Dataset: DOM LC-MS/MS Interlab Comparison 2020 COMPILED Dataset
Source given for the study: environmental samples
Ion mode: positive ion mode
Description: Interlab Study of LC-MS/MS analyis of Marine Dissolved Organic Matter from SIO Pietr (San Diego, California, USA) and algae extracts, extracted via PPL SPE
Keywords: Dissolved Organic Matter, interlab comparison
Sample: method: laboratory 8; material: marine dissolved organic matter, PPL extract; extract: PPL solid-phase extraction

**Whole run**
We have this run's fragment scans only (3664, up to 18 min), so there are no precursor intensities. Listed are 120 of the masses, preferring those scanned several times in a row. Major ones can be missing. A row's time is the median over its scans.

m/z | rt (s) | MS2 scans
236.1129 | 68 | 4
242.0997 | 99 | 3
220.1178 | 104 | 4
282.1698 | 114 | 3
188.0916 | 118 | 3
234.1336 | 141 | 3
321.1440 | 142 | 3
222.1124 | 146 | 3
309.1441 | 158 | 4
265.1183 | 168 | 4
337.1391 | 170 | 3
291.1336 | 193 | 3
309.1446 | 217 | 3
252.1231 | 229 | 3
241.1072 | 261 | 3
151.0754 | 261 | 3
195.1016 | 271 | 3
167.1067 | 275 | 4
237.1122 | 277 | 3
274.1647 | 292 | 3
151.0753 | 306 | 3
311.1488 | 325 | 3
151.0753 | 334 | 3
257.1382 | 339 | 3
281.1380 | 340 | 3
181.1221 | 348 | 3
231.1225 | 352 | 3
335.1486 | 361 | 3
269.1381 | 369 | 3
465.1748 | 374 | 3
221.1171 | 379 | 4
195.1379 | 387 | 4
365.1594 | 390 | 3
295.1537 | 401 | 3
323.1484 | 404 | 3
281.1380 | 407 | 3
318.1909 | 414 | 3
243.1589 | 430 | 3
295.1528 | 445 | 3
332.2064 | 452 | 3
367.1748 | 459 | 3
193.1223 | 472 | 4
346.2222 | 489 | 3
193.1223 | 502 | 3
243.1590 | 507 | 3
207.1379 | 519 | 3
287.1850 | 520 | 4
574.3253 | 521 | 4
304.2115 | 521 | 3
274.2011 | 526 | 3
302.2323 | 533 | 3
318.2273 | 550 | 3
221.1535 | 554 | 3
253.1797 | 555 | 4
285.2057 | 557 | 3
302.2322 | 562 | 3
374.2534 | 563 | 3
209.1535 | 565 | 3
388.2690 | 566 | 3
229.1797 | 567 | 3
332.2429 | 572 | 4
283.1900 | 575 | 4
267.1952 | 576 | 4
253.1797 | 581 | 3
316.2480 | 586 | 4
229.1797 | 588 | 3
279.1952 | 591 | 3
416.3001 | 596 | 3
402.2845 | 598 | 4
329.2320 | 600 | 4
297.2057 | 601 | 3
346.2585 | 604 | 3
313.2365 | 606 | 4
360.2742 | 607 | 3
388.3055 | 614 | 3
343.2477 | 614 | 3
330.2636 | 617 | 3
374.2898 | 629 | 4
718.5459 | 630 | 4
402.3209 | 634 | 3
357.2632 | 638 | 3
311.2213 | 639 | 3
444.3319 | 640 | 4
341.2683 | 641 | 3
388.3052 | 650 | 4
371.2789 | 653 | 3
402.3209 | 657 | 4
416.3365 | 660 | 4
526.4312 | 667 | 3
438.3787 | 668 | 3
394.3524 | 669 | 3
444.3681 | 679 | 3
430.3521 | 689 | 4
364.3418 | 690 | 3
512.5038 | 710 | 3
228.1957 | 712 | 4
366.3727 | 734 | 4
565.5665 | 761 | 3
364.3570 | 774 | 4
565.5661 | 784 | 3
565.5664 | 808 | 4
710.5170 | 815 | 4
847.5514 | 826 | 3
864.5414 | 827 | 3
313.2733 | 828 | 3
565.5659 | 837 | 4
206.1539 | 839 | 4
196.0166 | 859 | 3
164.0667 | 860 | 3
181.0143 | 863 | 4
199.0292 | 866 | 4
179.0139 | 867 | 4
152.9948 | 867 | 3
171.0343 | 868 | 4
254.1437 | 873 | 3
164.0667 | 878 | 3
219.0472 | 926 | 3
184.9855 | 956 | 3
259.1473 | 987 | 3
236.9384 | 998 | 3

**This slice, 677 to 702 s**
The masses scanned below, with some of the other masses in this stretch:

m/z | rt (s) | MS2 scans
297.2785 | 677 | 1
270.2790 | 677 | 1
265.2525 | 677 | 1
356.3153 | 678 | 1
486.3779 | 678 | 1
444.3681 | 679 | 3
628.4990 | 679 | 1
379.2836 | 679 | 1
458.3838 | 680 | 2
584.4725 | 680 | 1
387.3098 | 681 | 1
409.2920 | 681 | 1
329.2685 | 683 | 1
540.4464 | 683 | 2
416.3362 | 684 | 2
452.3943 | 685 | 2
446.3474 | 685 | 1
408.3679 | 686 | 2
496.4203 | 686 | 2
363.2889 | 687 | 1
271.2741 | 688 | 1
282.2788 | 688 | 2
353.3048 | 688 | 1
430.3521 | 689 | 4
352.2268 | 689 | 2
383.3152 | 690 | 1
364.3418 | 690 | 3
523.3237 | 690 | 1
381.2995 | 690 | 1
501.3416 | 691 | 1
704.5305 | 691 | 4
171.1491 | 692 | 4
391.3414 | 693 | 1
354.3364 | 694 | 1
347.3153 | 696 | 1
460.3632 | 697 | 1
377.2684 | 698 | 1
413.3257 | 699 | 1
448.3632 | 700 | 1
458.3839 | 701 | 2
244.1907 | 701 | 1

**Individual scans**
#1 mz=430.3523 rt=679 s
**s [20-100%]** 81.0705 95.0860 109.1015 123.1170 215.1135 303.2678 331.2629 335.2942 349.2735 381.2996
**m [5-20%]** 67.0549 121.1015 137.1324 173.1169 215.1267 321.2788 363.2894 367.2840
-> Peaks explained: 349.2735 C22H37O3+, 331.2629 C22H35O2+. Likely formula C24H44O5 ([M+NH4]+, ion C24H48NO5+).

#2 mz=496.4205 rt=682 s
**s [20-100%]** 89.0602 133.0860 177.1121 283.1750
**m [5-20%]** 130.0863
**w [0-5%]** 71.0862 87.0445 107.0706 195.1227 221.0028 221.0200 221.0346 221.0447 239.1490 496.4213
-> Likely formula C26H54O7 ([M+NH4]+, ion C26H58NO7+).

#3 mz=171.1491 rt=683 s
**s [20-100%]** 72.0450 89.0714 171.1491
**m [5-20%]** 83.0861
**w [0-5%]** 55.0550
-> Assigned ions: 89.0714 C3H9N2O+, 83.0861 C6H11+, 72.0450 C3H6NO+. Likely formula C9H18N2O ([M+H]+, ion C9H19N2O+).
Candidates for C9H18N2O [M+H]+, with the chance of each: 3-Cyclohexyl-1,1-dimethylurea, CN(C)C(=O)NC1CCCCC1, p=0.28; other, p=0.72

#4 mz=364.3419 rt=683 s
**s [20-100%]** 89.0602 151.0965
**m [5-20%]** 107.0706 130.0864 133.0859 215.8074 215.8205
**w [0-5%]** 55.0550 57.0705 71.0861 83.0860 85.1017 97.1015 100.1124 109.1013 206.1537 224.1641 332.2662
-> Fragment formulas: 151.0965 C6H15O4+, 107.0706 C4H11O3+, 57.0705 C4H9+. Tentatively 2-[2-(2-tetradecoxyethoxy)ethoxy]ethanol, CCCCCCCCCCCCCCOCCOCCOCCO or a related isomer (C20H42O4, [M+NH4]+). Likely class: Organooxygen compounds.

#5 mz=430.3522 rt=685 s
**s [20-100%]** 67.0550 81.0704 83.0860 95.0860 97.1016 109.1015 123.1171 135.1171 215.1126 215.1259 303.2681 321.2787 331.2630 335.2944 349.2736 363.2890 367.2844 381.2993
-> Fragments: 349.2736 C22H37O3+, 331.2630 C22H35O2+. Likely formula C24H44O5 ([M+NH4]+, ion C24H48NO5+).

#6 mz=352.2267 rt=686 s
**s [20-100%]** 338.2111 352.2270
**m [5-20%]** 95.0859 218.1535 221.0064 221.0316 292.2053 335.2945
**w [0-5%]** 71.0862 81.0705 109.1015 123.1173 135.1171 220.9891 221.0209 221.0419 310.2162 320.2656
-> Neutral losses: C2H2O to 310.2162, C2H4O2 to 292.2053. Peaks explained: 218.1535 C14H20NO+, 123.1173 C9H15+, 95.0859 C7H11+, 81.0705 C6H9+. Ion formula C23H30NO2+; adduct and structure open.

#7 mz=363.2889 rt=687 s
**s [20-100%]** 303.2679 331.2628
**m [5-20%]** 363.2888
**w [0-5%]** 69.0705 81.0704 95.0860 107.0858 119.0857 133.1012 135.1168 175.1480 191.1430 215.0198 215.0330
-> Neutral losses: CH4O to 331.2628, C2H4O2 to 303.2679. Likely formula C23H38O3 ([M+H]+, ion C23H39O3+).

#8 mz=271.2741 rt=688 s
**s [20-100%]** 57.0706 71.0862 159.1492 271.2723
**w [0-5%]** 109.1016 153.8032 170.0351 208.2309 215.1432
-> Likely formula C16H34N2O ([M+H]+, ion C16H35N2O+).
Candidates for C16H34N2O [M+H]+, with the chance of each: N,N-dioctylnitrous amide, CCCCCCCCN(CCCCCCCC)N=O, p=0.39; N,N-bis(2-ethylhexyl)nitrous amide, CCCCC(CC)CN(CC(CC)CCCC)N=O, p=0.11; other, p=0.50

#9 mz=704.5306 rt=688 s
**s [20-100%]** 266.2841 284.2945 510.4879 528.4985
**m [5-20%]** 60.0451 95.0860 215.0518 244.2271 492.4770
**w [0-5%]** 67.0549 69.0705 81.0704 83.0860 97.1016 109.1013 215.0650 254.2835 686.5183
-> Neutral losses: C6H8O6 to 528.4985. Tentatively Alpha-Galactouronosylceramide II, CCCCCCCCCCCCCCCC(O)C(COC1OC(C(=O)O)C(O)C(O)C1O)NC(=O)C(O)CCCCCCCCCCCC or a related isomer (C38H73NO10, [M+H]+). Likely class: Sphingolipids.

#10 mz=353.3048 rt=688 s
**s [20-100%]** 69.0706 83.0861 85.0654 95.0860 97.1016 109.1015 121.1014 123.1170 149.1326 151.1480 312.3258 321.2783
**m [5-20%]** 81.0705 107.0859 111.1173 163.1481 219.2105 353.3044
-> Fragments: 151.1480 C11H19+, 123.1170 C9H15+, 109.1015 C8H13+, 95.0860 C7H11+, 83.0861 C6H11+, 69.0706 C5H9+. Likely formula C22H40O3 ([M+H]+, ion C22H41O3+).

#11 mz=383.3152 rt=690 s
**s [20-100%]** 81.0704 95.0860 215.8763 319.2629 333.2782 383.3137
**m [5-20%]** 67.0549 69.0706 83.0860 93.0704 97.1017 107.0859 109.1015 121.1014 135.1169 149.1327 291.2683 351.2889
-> Neutral losses: CH4O to 351.2889. By mass alone: 109.1015 C8H13+, 97.1017 C7H13+, 95.0860 C7H11+, 83.0860 C6H11+, 81.0704 C6H9+.

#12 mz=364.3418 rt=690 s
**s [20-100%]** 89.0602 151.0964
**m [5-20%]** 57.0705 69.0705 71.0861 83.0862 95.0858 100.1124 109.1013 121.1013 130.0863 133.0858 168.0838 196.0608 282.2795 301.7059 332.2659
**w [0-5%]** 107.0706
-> Ion formula probably C20H46NO4+.
Candidates for C20H42O4 [M+NH4]+, with the chance of each: 2-[2-(2-tetradecoxyethoxy)ethoxy]ethanol, CCCCCCCCCCCCCCOCCOCCOCCO, p=0.25; 2-[2-(2-tetradecan-2-yloxyethoxy)ethoxy]ethanol, CCCCCCCCCCCCC(C)OCCOCCOCCO, p=0.06; other, p=0.69

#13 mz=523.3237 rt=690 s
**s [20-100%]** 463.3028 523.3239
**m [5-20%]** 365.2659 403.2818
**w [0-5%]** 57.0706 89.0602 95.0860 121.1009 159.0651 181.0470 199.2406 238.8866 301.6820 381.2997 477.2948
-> Neutral losses: C2H4O2 to 463.3028. Peaks explained: 463.3028 C25H44NaO6+, 403.2818 C23H40NaO4+, 381.2997 C23H41O4+, 365.2659 C20H38NaO4+, 181.0470 C7H10NaO4+, 95.0860 C7H11+. Likely formula C27H48O8 ([M+Na]+, ion C27H48NaO8+).

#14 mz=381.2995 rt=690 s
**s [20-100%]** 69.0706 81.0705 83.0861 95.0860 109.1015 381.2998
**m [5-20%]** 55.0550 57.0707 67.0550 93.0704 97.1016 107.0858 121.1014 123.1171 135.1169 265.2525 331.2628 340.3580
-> Ion formula probably C23H41O4+.

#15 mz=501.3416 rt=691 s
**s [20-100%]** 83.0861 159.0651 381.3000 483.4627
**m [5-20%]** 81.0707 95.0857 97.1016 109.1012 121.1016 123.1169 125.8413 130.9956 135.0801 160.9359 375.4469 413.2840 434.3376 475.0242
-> Elutes with scan 13, and together they fit one molecule, C27H48O8, as [M+Na]+ there and [M+H]+ here. The ion is then C27H49O8+.
Candidates for C27H48O8 [M+H]+, with the chance of each: 2,3-diacetyloxypropyl 12-acetyloxyoctadecanoate, CCCCCCC(CCCCCCCCCCC(=O)OCC(COC(C)=O)OC(C)=O)OC(C)=O, p=0.45; 2,3-diacetyloxypropyl 9-acetyloxyoctadecanoate, CCCCCCCCCC(CCCCCCCC(=O)OCC(COC(C)=O)OC(C)=O)OC(C)=O, p=0.04; 2,3-diacetyloxypropyl 10-acetyloxyoctadecanoate, CCCCCCCCC(CCCCCCCCC(=O)OCC(COC(C)=O)OC(C)=O)OC(C)=O, p=0.04; other, p=0.47

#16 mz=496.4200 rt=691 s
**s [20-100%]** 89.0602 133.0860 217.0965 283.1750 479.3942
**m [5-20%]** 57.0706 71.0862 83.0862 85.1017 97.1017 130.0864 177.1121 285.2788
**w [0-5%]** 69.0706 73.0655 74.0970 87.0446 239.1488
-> Neutral losses: NH3 to 479.3942. Fragment formulas: 479.3942 C26H55O7+, 283.1750 C12H27O7+, 71.0862 C5H11+. Tentatively 3,6,9,12,15,18-Hexaoxadotriacontan-1-ol, CCCCCCCCCCCCCCOCCOCCOCCOCCOCCOCCO or a related isomer (C26H54O7, [M+NH4]+). Likely class: Organooxygen compounds.

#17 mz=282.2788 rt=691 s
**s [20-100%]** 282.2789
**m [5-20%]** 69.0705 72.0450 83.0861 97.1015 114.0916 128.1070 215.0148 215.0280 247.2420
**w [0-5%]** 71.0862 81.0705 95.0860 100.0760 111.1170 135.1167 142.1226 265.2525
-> Neutral losses: NH3 to 265.2525, H2O + NH3 to 247.2420. Tentatively the lipid FA 16:1 amide of dimethylamine (C18H35NO, [M+H]+).

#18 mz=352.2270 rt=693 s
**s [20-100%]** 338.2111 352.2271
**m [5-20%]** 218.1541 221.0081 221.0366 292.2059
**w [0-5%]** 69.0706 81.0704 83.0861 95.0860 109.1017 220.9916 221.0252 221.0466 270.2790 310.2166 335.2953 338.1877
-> Neutral losses: C2H4O2 to 292.2059. Ion formula C23H30NO2+; adduct and structure open.

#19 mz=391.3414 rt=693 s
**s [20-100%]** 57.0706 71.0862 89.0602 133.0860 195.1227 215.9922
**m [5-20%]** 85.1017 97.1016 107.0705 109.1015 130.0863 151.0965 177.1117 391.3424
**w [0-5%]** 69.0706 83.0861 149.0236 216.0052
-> Fragment formulas: 195.1227 C8H19O5+, 151.0965 C6H15O4+, 107.0705 C4H11O3+, 85.1017 C6H13+, 71.0862 C5H11+, 57.0706 C4H9+. Likely formula C22H46O5 ([M+H]+, ion C22H47O5+). Likely class: Organooxygen compounds.
Candidates for C22H46O5 [M+H]+, with the chance of each: 2-[2-[2-(2-tetradecoxyethoxy)ethoxy]ethoxy]ethanol, CCCCCCCCCCCCCCOCCOCCOCCOCCO, p=0.61; other, p=0.39

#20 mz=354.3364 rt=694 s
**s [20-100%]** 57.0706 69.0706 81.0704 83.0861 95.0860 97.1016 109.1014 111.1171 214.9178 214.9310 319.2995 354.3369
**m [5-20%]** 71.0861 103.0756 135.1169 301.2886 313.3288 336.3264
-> Neutral losses: H2O to 336.3264, H2O + NH3 to 319.2995. Likely formula C22H43NO2 ([M+H]+, ion C22H44NO2+).

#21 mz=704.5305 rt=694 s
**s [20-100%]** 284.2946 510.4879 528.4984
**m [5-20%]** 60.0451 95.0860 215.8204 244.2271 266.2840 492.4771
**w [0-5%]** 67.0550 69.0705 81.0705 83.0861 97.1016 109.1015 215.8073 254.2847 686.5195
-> Neutral losses: C6H8O6 to 528.4984. Assigned product ions: 528.4984 C32H66NO4+, 510.4879 C32H64NO3+, 492.4771 C32H62NO2+, 284.2946 C18H38NO+, 266.2840 C18H36N+, 244.2271 C14H30NO2+. Tentatively Alpha-Galactouronosylceramide II, CCCCCCCCCCCCCCCC(O)C(COC1OC(C(=O)O)C(O)C(O)C1O)NC(=O)C(O)CCCCCCCCCCCC or a related isomer (C38H73NO10, [M+H]+). Likely class: Sphingolipids.

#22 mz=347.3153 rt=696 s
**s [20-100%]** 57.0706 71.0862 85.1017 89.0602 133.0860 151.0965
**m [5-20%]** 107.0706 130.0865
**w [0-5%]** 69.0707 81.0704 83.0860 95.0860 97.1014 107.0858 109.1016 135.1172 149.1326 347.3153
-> Tentatively 2-[2-(2-tetradecoxyethoxy)ethoxy]ethanol, CCCCCCCCCCCCCCOCCOCCOCCO or a related isomer (C20H42O4, [M+H]+). Likely class: Organooxygen compounds.
Candidates for C20H42O4 [M+H]+, with the chance of each: 2-[2-(2-tetradecoxyethoxy)ethoxy]ethanol, CCCCCCCCCCCCCCOCCOCCOCCO, p=0.48; other, p=0.52

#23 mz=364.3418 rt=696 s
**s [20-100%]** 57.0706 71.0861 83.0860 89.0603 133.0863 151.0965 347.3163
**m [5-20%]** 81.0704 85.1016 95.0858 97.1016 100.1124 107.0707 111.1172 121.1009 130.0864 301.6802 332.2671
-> Neutral losses: NH3 to 347.3163. Fragment formulas: 347.3163 C20H43O4+, 151.0965 C6H15O4+, 57.0706 C4H9+. Tentatively 2-[2-(2-tetradecoxyethoxy)ethoxy]ethanol, CCCCCCCCCCCCCCOCCOCCOCCO or a related isomer (C20H42O4, [M+NH4]+). Likely class: Organooxygen compounds.

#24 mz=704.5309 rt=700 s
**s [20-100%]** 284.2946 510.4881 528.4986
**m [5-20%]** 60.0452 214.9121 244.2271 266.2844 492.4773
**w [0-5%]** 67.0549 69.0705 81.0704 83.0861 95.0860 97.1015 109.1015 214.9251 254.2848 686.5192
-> Tentatively Alpha-Galactouronosylceramide II, CCCCCCCCCCCCCCCC(O)C(COC1OC(C(=O)O)C(O)C(O)C1O)NC(=O)C(O)CCCCCCCCCCCC or a related isomer (C38H73NO10, [M+H]+). Likely class: Sphingolipids.

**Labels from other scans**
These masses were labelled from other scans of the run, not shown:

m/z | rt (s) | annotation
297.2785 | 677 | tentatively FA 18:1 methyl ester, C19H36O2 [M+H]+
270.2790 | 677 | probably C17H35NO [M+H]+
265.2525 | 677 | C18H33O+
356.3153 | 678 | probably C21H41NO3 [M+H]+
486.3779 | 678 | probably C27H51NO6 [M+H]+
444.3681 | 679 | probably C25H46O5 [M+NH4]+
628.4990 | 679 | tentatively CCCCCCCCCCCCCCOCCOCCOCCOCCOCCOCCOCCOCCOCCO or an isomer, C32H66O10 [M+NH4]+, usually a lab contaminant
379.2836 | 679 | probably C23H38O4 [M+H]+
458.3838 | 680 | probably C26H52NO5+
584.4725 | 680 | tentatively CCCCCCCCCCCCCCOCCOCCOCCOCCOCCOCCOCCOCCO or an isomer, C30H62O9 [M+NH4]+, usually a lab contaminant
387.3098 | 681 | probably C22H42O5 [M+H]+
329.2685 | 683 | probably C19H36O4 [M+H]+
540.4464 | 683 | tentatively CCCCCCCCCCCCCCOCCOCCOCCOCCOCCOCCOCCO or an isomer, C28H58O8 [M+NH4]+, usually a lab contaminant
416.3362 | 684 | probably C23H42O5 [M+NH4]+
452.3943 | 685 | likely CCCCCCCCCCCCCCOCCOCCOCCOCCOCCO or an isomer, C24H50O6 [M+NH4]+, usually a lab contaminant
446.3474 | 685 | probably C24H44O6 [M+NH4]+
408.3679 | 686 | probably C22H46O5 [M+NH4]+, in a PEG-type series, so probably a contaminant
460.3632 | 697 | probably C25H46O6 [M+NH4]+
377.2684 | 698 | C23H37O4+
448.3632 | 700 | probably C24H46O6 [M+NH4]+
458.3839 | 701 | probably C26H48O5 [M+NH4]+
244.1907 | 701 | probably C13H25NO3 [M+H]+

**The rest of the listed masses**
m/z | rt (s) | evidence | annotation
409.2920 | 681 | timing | probably [M+Na]+ of the molecule that gives 387.3098 (C22H42O5)
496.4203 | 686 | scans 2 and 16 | tentatively 3,6,9,12,15,18-Hexaoxadotriacontan-1-ol or an isomer, C26H54O7 [M+NH4]+, usually a lab contaminant
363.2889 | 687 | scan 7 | probably C23H38O3 [M+H]+
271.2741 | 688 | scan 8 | probably C16H34N2O [M+H]+
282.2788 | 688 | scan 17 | tentatively FA 16:1 amide of dimethylamine, C18H35NO [M+H]+
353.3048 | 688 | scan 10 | probably C22H40O3 [M+H]+
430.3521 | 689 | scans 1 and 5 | probably C24H44O5 [M+NH4]+
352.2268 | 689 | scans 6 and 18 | probably C23H30NO2+
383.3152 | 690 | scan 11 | unlabelled
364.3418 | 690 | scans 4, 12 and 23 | tentatively 2-[2-(2-tetradecoxyethoxy)ethoxy]ethanol or an isomer, C20H42O4 [M+NH4]+, usually a lab contaminant
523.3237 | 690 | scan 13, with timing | probably [M+Na]+ of the molecule that gives 501.3416 (C27H48O8)
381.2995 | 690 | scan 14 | tentatively C23H41O4+
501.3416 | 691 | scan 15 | probably C27H48O8 [M+H]+
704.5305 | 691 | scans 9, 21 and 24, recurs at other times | tentatively Alpha-Galactouronosylceramide II or an isomer, C38H73NO10 [M+H]+ (perhaps background, or a peak's tail)
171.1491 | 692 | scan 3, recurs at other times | probably C9H18N2O [M+H]+ (perhaps background, or a peak's tail)
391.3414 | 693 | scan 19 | probably C22H46O5 [M+H]+
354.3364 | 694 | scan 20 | probably C22H43NO2 [M+H]+
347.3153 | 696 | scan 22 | tentatively 2-[2-(2-tetradecoxyethoxy)ethoxy]ethanol or an isomer, C20H42O4 [M+H]+, usually a lab contaminant
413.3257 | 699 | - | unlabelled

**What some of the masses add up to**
- At 681 s, 2 masses probably come from one molecule, C22H42O5: 387.3098 [M+H]+ and 409.2920 [M+Na]+.
- At 691 s, 2 masses probably come from one molecule, C27H48O8: 501.3416 [M+H]+ and 523.3237 [M+Na]+.